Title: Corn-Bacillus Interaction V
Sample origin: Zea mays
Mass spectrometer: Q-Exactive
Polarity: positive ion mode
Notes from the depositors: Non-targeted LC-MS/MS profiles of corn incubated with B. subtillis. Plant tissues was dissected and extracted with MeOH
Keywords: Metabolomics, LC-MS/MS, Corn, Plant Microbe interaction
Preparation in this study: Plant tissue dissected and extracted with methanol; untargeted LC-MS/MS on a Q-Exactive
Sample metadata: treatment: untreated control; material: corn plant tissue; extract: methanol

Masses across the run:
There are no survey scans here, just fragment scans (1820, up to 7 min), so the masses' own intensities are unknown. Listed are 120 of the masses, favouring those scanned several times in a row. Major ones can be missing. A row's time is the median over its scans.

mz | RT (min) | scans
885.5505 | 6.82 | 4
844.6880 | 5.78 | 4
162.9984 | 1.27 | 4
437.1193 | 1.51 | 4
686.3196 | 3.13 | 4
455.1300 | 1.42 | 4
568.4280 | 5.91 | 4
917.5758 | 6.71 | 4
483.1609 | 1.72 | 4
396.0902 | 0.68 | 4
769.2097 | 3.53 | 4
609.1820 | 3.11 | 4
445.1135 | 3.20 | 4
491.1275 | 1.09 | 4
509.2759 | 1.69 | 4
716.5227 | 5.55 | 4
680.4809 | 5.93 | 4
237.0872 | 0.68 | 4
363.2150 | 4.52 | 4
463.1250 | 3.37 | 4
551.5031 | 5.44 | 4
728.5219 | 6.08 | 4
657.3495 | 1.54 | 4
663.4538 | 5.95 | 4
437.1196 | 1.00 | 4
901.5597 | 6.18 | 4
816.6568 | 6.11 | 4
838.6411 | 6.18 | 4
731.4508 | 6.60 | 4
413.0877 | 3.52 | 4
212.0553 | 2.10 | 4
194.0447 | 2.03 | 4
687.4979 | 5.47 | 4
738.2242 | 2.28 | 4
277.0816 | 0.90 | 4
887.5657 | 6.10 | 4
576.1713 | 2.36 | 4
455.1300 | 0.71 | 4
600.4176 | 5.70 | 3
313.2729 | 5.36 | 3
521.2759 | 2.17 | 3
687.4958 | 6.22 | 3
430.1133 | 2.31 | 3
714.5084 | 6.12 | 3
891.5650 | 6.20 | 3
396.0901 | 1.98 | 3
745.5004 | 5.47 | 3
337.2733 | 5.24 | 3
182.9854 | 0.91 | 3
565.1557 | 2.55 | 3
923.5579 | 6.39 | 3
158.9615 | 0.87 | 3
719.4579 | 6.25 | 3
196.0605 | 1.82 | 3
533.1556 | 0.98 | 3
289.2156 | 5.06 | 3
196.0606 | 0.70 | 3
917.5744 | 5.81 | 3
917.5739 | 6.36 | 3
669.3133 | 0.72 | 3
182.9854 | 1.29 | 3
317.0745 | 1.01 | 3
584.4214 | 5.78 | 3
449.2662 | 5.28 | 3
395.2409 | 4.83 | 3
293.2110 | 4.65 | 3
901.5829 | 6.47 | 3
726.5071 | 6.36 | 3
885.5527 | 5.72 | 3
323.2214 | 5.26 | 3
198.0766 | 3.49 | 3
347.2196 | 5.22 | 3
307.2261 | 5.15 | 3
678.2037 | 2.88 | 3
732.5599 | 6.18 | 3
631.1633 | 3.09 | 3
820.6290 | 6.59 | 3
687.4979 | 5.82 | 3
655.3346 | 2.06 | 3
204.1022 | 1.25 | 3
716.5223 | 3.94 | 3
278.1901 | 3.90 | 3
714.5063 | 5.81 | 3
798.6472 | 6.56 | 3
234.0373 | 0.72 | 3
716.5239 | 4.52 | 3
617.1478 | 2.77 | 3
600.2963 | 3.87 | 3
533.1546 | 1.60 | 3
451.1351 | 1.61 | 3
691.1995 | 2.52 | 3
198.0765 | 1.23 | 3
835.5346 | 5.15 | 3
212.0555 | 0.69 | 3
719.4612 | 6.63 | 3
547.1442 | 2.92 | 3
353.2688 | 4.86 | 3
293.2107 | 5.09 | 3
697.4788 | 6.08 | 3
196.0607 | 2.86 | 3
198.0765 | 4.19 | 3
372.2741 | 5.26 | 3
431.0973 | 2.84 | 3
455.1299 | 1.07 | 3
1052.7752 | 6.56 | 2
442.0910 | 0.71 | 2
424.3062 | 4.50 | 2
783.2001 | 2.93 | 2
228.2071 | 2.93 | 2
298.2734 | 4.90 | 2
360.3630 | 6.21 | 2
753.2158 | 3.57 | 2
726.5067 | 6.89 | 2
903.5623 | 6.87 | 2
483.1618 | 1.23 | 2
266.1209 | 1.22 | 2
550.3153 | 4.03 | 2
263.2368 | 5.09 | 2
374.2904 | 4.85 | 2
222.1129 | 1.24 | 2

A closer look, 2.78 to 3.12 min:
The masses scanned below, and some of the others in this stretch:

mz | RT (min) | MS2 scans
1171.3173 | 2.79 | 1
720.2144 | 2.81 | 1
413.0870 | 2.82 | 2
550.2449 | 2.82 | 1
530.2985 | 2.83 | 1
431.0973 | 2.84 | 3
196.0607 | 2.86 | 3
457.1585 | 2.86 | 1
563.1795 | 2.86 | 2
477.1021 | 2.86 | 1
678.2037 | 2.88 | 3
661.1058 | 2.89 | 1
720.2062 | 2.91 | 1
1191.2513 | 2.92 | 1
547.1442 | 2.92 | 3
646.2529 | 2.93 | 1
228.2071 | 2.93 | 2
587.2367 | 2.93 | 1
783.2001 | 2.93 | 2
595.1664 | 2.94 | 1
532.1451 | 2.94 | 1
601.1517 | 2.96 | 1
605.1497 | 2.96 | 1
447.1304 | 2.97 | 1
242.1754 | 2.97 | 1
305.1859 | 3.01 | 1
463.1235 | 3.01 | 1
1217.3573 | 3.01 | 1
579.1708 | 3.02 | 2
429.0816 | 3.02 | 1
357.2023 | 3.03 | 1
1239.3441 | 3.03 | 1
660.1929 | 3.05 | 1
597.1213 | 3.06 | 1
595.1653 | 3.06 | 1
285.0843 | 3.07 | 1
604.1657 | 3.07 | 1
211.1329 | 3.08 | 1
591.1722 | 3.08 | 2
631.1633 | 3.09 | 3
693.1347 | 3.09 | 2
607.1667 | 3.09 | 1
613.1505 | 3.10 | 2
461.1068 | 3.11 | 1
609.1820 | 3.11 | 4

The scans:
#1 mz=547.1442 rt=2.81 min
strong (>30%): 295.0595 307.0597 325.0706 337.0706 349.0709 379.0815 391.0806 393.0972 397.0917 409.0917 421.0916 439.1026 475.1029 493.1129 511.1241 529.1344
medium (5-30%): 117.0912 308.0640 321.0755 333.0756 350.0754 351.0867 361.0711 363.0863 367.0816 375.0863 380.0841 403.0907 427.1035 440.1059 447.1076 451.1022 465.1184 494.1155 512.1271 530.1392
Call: Likely formula C26H26O13 ([M+H]+, ion C26H27O13+). Likely class: Flavonoids.
Peak formulas, by exact mass: 117.0912 = C6H13O2+; 295.0595 = C17H11O5+; 307.0597 = C18H11O5+; 321.0755 = C19H13O5+; 325.0706 = C18H13O6+; 333.0756 = C20H13O5+; 337.0706 = C19H13O6+; 349.0709 = C20H13O6+; 351.0867 = C20H15O6+; 363.0863 = C21H15O6+; 367.0816 = C20H15O7+; 379.0815 = C21H15O7+; 393.0972 = C22H17O7+; 397.0917 = C21H17O8+; 409.0917 = C22H17O8+; 421.0916 = C23H17O8+; 427.1035 = C22H19O9+; 439.1026 = C23H19O9+; 447.1076 = C25H19O8+; 451.1022 = C24H19O9+; 465.1184 = C25H21O9+; 475.1029 = C26H19O9+; 493.1129 = C26H21O10+ (3 H2O lost); 511.1241 = C26H23O11+ (2 H2O lost); 529.1344 = C26H25O12+ (H2O lost)

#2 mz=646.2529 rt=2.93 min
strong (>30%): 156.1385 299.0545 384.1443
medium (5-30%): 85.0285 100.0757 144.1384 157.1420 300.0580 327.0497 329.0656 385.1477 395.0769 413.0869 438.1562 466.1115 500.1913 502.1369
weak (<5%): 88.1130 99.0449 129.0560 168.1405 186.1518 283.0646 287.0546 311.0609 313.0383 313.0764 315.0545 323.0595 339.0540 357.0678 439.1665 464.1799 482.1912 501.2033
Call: By mass alone: 156.1385 C9H18NO+, 144.1384 C8H18NO+, 100.0757 C5H10NO+, 85.0285 C4H5O2+.

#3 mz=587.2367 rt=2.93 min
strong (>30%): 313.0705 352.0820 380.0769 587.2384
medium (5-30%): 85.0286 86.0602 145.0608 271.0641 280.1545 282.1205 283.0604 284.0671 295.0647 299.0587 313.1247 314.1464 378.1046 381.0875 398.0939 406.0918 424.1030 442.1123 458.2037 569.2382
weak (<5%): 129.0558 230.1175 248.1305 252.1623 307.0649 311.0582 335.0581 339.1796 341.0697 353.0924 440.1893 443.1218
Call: By mass alone: 145.0608 C5H9N2O3+, 86.0602 C4H8NO+, 85.0286 C4H5O2+.

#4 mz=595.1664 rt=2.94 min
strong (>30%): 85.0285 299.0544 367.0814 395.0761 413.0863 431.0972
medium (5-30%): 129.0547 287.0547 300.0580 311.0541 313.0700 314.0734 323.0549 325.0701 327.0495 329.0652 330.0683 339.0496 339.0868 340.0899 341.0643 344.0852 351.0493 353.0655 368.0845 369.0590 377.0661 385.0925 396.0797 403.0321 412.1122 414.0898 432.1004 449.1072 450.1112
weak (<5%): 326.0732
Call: Ion formula C27H31O15+; adduct and structure open.
Peak formulas, by exact mass: 85.0285 = C4H5O2+; 129.0547 = C6H9O3+; 287.0547 = C15H11O6+; 299.0544 = C16H11O6+; 311.0541 = C17H11O6+; 313.0700 = C17H13O6+; 323.0549 = C18H11O6+; 325.0701 = C18H13O6+; 327.0495 = C17H11O7+; 329.0652 = C17H13O7+; 339.0496 = C18H11O7+; 339.0868 = C19H15O6+; 341.0643 = C18H13O7+; 353.0655 = C19H13O7+; 367.0814 = C20H15O7+; 385.0925 = C20H17O8+; 413.0863 = C21H17O9+; 431.0972 = C21H19O10+; 449.1072 = C21H21O11+

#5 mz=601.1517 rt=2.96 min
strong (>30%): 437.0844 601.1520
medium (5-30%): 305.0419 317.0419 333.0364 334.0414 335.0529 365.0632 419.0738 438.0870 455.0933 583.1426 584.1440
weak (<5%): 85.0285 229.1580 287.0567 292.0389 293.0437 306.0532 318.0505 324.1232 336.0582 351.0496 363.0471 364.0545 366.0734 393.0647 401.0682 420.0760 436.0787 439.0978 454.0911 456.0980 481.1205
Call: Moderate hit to isovitexin 2''-O-rhamnoside, CC1OC(OC2C(c3c(O)cc4oc(-c5ccc(O)cc5)cc(=O)c4c3O)OC(CO)C(O)C2O)C(O)C(O)C1O; C27H30O14 as [M+Na]+. The formula is firmer than the structure. Belongs to Phenylpropanoids and polyketides / Flavonoids.
Peak formulas, by exact mass: 85.0285 = C4H5O2+; 293.0437 = C17H9O5+; 305.0419 = C16H10NaO5+; 335.0529 = C17H12NaO6+; 365.0632 = C18H14NaO7+; 401.0682 = C14H18NaO12+; 419.0738 = C21H16NaO8+; 437.0844 = C21H18NaO9+; 455.0933 = C21H20NaO10+; 583.1426 = C27H28NaO13+ (H2O lost); 601.1520 = C27H30NaO14+ (precursor)

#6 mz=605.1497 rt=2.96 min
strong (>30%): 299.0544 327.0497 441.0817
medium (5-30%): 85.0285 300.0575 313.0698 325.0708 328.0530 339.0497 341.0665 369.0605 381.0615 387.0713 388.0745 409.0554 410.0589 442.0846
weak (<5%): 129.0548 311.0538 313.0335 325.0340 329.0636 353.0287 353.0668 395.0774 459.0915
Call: Likely formula C28H28O15 ([M+H]+, ion C28H29O15+). Likely class: Naphthacenes.
Peak formulas, by exact mass: 85.0285 = C4H5O2+; 299.0544 = C16H11O6+; 313.0698 = C17H13O6+; 325.0708 = C18H13O6+; 327.0497 = C17H11O7+; 339.0497 = C18H11O7+; 341.0665 = C18H13O7+; 353.0668 = C19H13O7+; 369.0605 = C19H13O8+; 381.0615 = C20H13O8+; 387.0713 = C19H15O9+; 409.0554 = C21H13O9+; 441.0817 = C22H17O10+; 459.0915 = C22H19O11+
Ranked candidates for C28H28O15 [M+H]+: 8-demethyl-8-rhamnosyl-tetracenomycin C, COC(=O)c1c(OC2OC(C)C(O)C(O)C2O)cc2cc3c(c(O)c2c1C)C(=O)C1(O)C(=O)C=C(OC)C(O)C1(O)C3=O: 0.44; something else: 0.56

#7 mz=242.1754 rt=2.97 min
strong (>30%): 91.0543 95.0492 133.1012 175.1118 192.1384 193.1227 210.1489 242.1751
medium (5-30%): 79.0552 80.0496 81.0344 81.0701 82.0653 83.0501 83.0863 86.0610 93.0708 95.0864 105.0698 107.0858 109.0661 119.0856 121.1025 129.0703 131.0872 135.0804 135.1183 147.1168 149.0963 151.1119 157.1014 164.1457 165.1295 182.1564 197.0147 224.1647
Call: Ion formula C13H24NO3+; adduct and structure open.
Peak formulas, by exact mass: 79.0552 = C6H7+; 80.0496 = C5H6N+; 81.0344 = C5H5O+; 81.0701 = C6H9+; 82.0653 = C5H8N+; 83.0501 = C5H7O+; 83.0863 = C6H11+; 86.0610 = C4H8NO+; 91.0543 = C7H7+; 93.0708 = C7H9+; 95.0492 = C6H7O+; 95.0864 = C7H11+; 105.0698 = C8H9+; 107.0858 = C8H11+; 119.0856 = C9H11+; 129.0703 = C10H9+; 133.1012 = C10H13+; 147.1168 = C11H15+; 149.0963 = C10H13O+; 151.1119 = C10H15O+ (C3H9NO2 lost); 157.1014 = C12H13+; 175.1118 = C12H15O+; 192.1384 = C12H18NO+; 193.1227 = C12H17O2+; 210.1489 = C12H20NO2+ (CH4O lost); 224.1647 = C13H22NO2+ (H2O lost); 242.1751 = C13H24NO3+ (precursor)

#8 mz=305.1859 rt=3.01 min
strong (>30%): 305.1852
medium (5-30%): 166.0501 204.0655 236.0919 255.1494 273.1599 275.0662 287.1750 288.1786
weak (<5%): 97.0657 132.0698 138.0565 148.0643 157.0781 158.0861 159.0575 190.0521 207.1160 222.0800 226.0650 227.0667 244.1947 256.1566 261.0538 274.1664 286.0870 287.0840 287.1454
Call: Tentative composition C17H25N2O3+. This ion alone may not settle the call.
Peak formulas, by exact mass: 97.0657 = C6H9O+; 166.0501 = C8H8NO3+; 204.0655 = C11H10NO3+; 207.1160 = C16H15+; 255.1494 = C16H19N2O+; 273.1599 = C16H21N2O2+ (CH4O lost); 287.1750 = C17H23N2O2+ (H2O lost); 305.1852 = C17H25N2O3+ (precursor)

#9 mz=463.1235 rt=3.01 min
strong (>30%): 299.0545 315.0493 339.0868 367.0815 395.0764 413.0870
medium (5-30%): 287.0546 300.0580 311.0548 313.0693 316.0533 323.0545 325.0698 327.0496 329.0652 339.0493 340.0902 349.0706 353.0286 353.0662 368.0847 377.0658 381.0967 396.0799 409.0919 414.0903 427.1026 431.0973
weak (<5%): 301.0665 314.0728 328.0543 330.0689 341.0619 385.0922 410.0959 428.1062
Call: Ion formula C22H23O11+; adduct and structure open.
Peak formulas, by exact mass: 287.0546 = C15H11O6+; 299.0545 = C16H11O6+; 311.0548 = C17H11O6+; 315.0493 = C16H11O7+; 325.0698 = C18H13O6+; 327.0496 = C17H11O7+; 329.0652 = C17H13O7+; 339.0868 = C19H15O6+; 349.0706 = C20H13O6+; 353.0662 = C19H13O7+; 367.0815 = C20H15O7+; 377.0658 = C21H13O7+; 381.0967 = C21H17O7+; 385.0922 = C20H17O8+ (C2H6O3 lost); 395.0764 = C21H15O8+; 409.0919 = C22H17O8+ (3 H2O lost); 413.0870 = C21H17O9+; 427.1026 = C22H19O9+ (2 H2O lost); 431.0973 = C21H19O10+ (CH4O lost)

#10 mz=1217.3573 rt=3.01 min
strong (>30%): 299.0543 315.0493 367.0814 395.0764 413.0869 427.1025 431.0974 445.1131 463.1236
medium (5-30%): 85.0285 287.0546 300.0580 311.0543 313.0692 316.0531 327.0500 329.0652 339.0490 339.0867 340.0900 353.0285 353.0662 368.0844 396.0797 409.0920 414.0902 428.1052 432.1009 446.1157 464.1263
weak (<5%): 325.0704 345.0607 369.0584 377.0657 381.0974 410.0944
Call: Ion formula C56H65O30+; adduct and structure open.
Peak formulas, by exact mass: 85.0285 = C4H5O2+; 287.0546 = C15H11O6+; 299.0543 = C16H11O6+; 311.0543 = C17H11O6+; 315.0493 = C16H11O7+; 327.0500 = C17H11O7+; 329.0652 = C17H13O7+; 339.0490 = C18H11O7+; 339.0867 = C19H15O6+; 353.0662 = C19H13O7+; 367.0814 = C20H15O7+; 395.0764 = C21H15O8+; 409.0920 = C22H17O8+; 413.0869 = C21H17O9+; 427.1025 = C22H19O9+; 431.0974 = C21H19O10+; 445.1131 = C22H21O10+; 463.1236 = C22H23O11+

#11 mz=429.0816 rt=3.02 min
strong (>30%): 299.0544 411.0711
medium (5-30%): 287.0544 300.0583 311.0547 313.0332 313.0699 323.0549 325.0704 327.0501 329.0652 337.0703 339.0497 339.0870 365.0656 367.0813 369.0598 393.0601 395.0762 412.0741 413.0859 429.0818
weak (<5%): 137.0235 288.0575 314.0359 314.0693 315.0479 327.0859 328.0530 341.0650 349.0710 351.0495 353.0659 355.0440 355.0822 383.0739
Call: Ion formula C21H17O10+; adduct and structure open. Likely class: Flavonoids.
Peak formulas, by exact mass: 287.0544 = C15H11O6+; 299.0544 = C16H11O6+; 311.0547 = C17H11O6+; 313.0332 = C16H9O7+; 313.0699 = C17H13O6+; 323.0549 = C18H11O6+; 325.0704 = C18H13O6+; 327.0501 = C17H11O7+; 327.0859 = C18H15O6+; 329.0652 = C17H13O7+; 337.0703 = C19H13O6+ (C2H4O4 lost); 339.0497 = C18H11O7+ (C3H6O3 lost); 339.0870 = C19H15O6+ (C2H2O4 lost); 341.0650 = C18H13O7+ (C3H4O3 lost); 353.0659 = C19H13O7+ (C2H4O3 lost); 355.0440 = C18H11O8+ (C3H6O2 lost); 355.0822 = C19H15O7+ (C2H2O3 lost); 365.0656 = C20H13O7+ (CH2O2 + H2O lost); 367.0813 = C20H15O7+ (CH2O3 lost); 369.0598 = C19H13O8+ (C2H4O2 lost); 393.0601 = C21H13O8+ (2 H2O lost); 411.0711 = C21H15O9+ (H2O lost); 429.0818 = C21H17O10+ (precursor)

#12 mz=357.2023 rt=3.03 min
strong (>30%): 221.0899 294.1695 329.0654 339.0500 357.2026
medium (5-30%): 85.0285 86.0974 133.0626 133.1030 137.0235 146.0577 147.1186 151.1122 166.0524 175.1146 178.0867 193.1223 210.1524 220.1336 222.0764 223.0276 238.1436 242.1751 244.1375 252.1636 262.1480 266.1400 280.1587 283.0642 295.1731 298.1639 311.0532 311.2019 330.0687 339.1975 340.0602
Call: Tentative composition C17H29N2O6+.

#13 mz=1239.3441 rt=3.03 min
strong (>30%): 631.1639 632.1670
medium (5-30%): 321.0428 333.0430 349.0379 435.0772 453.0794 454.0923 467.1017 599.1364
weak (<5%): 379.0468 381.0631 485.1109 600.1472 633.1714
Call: Tentative composition C56H64NaO30+. Some main peaks are unassigned, so the spectrum may be mixed.

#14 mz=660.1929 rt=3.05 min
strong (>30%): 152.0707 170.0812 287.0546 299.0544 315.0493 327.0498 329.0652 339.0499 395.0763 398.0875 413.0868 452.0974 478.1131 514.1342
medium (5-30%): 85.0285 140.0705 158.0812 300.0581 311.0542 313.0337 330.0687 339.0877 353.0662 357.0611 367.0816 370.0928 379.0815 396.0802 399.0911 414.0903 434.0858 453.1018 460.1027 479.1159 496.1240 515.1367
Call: Tentative composition C31H34NO15+. This ion alone may not settle the call.
Peak formulas, by exact mass: 85.0285 = C4H5O2+; 140.0705 = C7H10NO2+; 152.0707 = C8H10NO2+; 158.0812 = C7H12NO3+; 170.0812 = C8H12NO3+; 287.0546 = C15H11O6+; 299.0544 = C16H11O6+; 311.0542 = C17H11O6+; 313.0337 = C16H9O7+; 315.0493 = C16H11O7+; 327.0498 = C17H11O7+; 329.0652 = C17H13O7+; 339.0499 = C18H11O7+; 339.0877 = C19H15O6+; 353.0662 = C19H13O7+; 357.0611 = C18H13O8+; 367.0816 = C20H15O7+; 370.0928 = C19H16NO7+; 379.0815 = C21H15O7+; 395.0763 = C21H15O8+; 398.0875 = C20H16NO8+; 413.0868 = C21H17O9+; 434.0858 = C23H16NO8+; 452.0974 = C23H18NO9+; 478.1131 = C25H20NO9+; 496.1240 = C25H22NO10+; 514.1342 = C25H24NO11+

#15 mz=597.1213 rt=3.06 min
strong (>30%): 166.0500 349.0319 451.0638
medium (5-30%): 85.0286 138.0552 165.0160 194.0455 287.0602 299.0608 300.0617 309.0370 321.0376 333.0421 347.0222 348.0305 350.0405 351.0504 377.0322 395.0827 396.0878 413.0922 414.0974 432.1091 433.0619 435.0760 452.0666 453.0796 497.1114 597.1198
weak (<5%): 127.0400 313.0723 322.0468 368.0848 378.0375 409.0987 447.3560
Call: Likely formula C27H26O14 ([M+Na]+, ion C27H26NaO14+). This ion alone may not settle the call.
Peak formulas, by exact mass: 85.0286 = C4H5O2+; 127.0400 = C6H7O3+; 165.0160 = C6H6NaO4+; 287.0602 = C8H15O11+; 299.0608 = C9H15O11+; 309.0370 = C15H10NaO6+; 321.0376 = C16H10NaO6+; 333.0421 = C10H14NaO11+; 347.0222 = C10H12NaO12+; 348.0305 = C10H13NaO12+•; 349.0319 = C17H10NaO7+; 351.0504 = C19H11O7+; 377.0322 = C11H14NaO13+; 395.0827 = C14H19O13+; 433.0619 = C16H17O14+; 451.0638 = C21H16NaO10+; 453.0796 = C21H18NaO10+; 597.1198 = C27H26NaO14+ (precursor)

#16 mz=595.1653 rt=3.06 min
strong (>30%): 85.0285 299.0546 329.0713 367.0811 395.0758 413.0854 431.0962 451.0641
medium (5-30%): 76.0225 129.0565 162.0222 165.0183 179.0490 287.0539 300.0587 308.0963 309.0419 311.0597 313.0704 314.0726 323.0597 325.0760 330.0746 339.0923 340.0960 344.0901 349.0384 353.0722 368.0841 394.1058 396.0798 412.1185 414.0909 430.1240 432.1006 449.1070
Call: Ion formula C27H31O15+; adduct and structure open.
Peak formulas, by exact mass: 85.0285 = C4H5O2+; 165.0183 = C8H5O4+; 179.0490 = C13H7O+; 299.0546 = C16H11O6+; 313.0704 = C17H13O6+; 323.0597 = C11H15O11+; 325.0760 = C11H17O11+; 329.0713 = C10H17O12+; 339.0923 = C12H19O11+; 353.0722 = C12H17O12+; 367.0811 = C20H15O7+; 394.1058 = C22H18O7+•; 413.0854 = C21H17O9+; 431.0962 = C21H19O10+; 449.1070 = C21H21O11+

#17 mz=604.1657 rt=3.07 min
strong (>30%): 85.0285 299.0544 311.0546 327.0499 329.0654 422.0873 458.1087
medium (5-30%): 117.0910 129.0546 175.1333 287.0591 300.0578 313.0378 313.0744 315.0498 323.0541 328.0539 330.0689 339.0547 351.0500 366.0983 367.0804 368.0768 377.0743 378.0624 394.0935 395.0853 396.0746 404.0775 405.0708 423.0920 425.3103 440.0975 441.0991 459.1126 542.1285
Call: Tentative composition C28H30NO14+.
Peak formulas, by exact mass: 85.0285 = C4H5O2+; 117.0910 = C6H13O2+; 129.0546 = C6H9O3+; 175.1333 = C9H19O3+; 299.0544 = C16H11O6+; 311.0546 = C17H11O6+; 313.0744 = C20H11NO3+•; 315.0498 = C16H11O7+; 323.0541 = C18H11O6+; 327.0499 = C17H11O7+; 329.0654 = C17H13O7+; 339.0547 = C11H15O12+; 351.0500 = C19H11O7+; 366.0983 = C20H16NO6+; 367.0804 = C20H15O7+; 368.0768 = C19H14NO7+; 378.0624 = C20H12NO7+; 394.0935 = C21H16NO7+; 395.0853 = C17H17NO10+•; 405.0708 = C18H15NO10+•; 422.0873 = C22H16NO8+; 440.0975 = C22H18NO9+; 458.1087 = C22H20NO10+; 542.1285 = C26H24NO12+ (C2H6O2 lost)

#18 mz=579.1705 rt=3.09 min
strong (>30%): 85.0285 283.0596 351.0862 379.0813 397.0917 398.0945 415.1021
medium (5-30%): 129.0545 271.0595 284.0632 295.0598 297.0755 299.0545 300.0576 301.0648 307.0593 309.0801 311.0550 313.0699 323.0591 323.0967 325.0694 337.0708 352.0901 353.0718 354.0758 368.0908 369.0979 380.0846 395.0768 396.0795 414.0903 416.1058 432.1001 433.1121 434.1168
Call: Comes out with scan 5, and together they fit one molecule, C27H30O14, as [M+Na]+ there and [M+H]+ here. Tentatively isovitexin 2''-O-rhamnoside, CC1OC(OC2C(c3c(O)cc4oc(-c5ccc(O)cc5)cc(=O)c4c3O)OC(CO)C(O)C2O)C(O)C(O)C1O or a related isomer (C27H30O14, [M+H]+).
Peak formulas, by exact mass: 85.0285 = C4H5O2+; 129.0545 = C6H9O3+; 271.0595 = C15H11O5+; 283.0596 = C16H11O5+; 295.0598 = C17H11O5+; 297.0755 = C17H13O5+; 299.0545 = C16H11O6+; 307.0593 = C18H11O5+; 311.0550 = C17H11O6+; 313.0699 = C17H13O6+; 323.0967 = C12H19O10+; 337.0708 = C19H13O6+; 351.0862 = C20H15O6+; 353.0718 = C12H17O12+; 369.0979 = C20H17O7+; 397.0917 = C21H17O8+; 415.1021 = C21H19O9+; 433.1121 = C21H21O10+

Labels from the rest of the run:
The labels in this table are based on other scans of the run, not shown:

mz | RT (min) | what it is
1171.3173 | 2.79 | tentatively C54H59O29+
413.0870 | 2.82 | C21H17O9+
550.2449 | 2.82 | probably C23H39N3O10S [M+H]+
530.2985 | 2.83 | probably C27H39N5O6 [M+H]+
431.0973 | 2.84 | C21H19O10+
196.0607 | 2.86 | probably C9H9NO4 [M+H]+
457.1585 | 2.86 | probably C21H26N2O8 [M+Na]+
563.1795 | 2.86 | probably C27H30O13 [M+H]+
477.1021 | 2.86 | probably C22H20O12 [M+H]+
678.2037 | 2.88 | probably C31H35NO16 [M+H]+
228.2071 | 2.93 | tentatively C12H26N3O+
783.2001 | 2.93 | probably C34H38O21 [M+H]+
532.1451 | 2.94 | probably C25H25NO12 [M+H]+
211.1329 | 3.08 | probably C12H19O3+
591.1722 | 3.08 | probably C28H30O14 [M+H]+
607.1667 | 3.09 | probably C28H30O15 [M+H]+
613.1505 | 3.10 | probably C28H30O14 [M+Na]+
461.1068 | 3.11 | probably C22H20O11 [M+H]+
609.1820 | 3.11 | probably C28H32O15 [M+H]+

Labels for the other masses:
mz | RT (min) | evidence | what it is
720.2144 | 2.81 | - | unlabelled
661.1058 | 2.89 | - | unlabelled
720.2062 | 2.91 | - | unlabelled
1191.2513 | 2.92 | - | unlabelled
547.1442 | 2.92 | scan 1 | probably C26H26O13 [M+H]+
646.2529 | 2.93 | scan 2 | unlabelled
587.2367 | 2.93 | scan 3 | unlabelled
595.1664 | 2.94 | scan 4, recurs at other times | C27H31O15+ (perhaps background, or a peak's tail)
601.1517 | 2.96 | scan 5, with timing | probably [M+Na]+ of the molecule that gives 579.1708 (tentatively isovitexin 2''-O-rhamnoside or an isomer)
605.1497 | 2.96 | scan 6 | probably C28H28O15 [M+H]+
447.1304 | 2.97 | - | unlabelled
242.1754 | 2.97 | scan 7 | C13H24NO3+
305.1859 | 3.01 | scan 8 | tentatively C17H25N2O3+
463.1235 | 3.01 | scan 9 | C22H23O11+
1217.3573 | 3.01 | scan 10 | C56H65O30+
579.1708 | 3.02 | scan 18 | tentatively isovitexin 2''-O-rhamnoside or an isomer, C27H30O14 [M+H]+
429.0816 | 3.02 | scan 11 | C21H17O10+
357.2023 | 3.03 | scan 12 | tentatively C17H29N2O6+
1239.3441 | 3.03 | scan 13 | tentatively C56H64NaO30+ (the spectrum may be mixed)
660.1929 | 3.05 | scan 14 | tentatively C31H34NO15+
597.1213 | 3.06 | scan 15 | probably C27H26O14 [M+Na]+
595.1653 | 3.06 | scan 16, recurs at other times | C27H31O15+ (perhaps background, or a peak's tail)
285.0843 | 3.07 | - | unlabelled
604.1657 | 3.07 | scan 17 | tentatively C28H30NO14+
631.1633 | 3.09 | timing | probably [M+Na]+ of the molecule that gives 609.1820 (C28H32O15)
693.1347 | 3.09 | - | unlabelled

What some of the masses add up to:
- At 3.02 min, 2 masses probably come from one molecule, tentatively isovitexin 2''-O-rhamnoside or an isomer (C27H30O14): 579.1708 [M+H]+ and 601.1517 [M+Na]+.
- At 3.11 min, 2 masses probably come from one molecule, C28H32O15: 609.1820 [M+H]+ and 631.1633 [M+Na]+.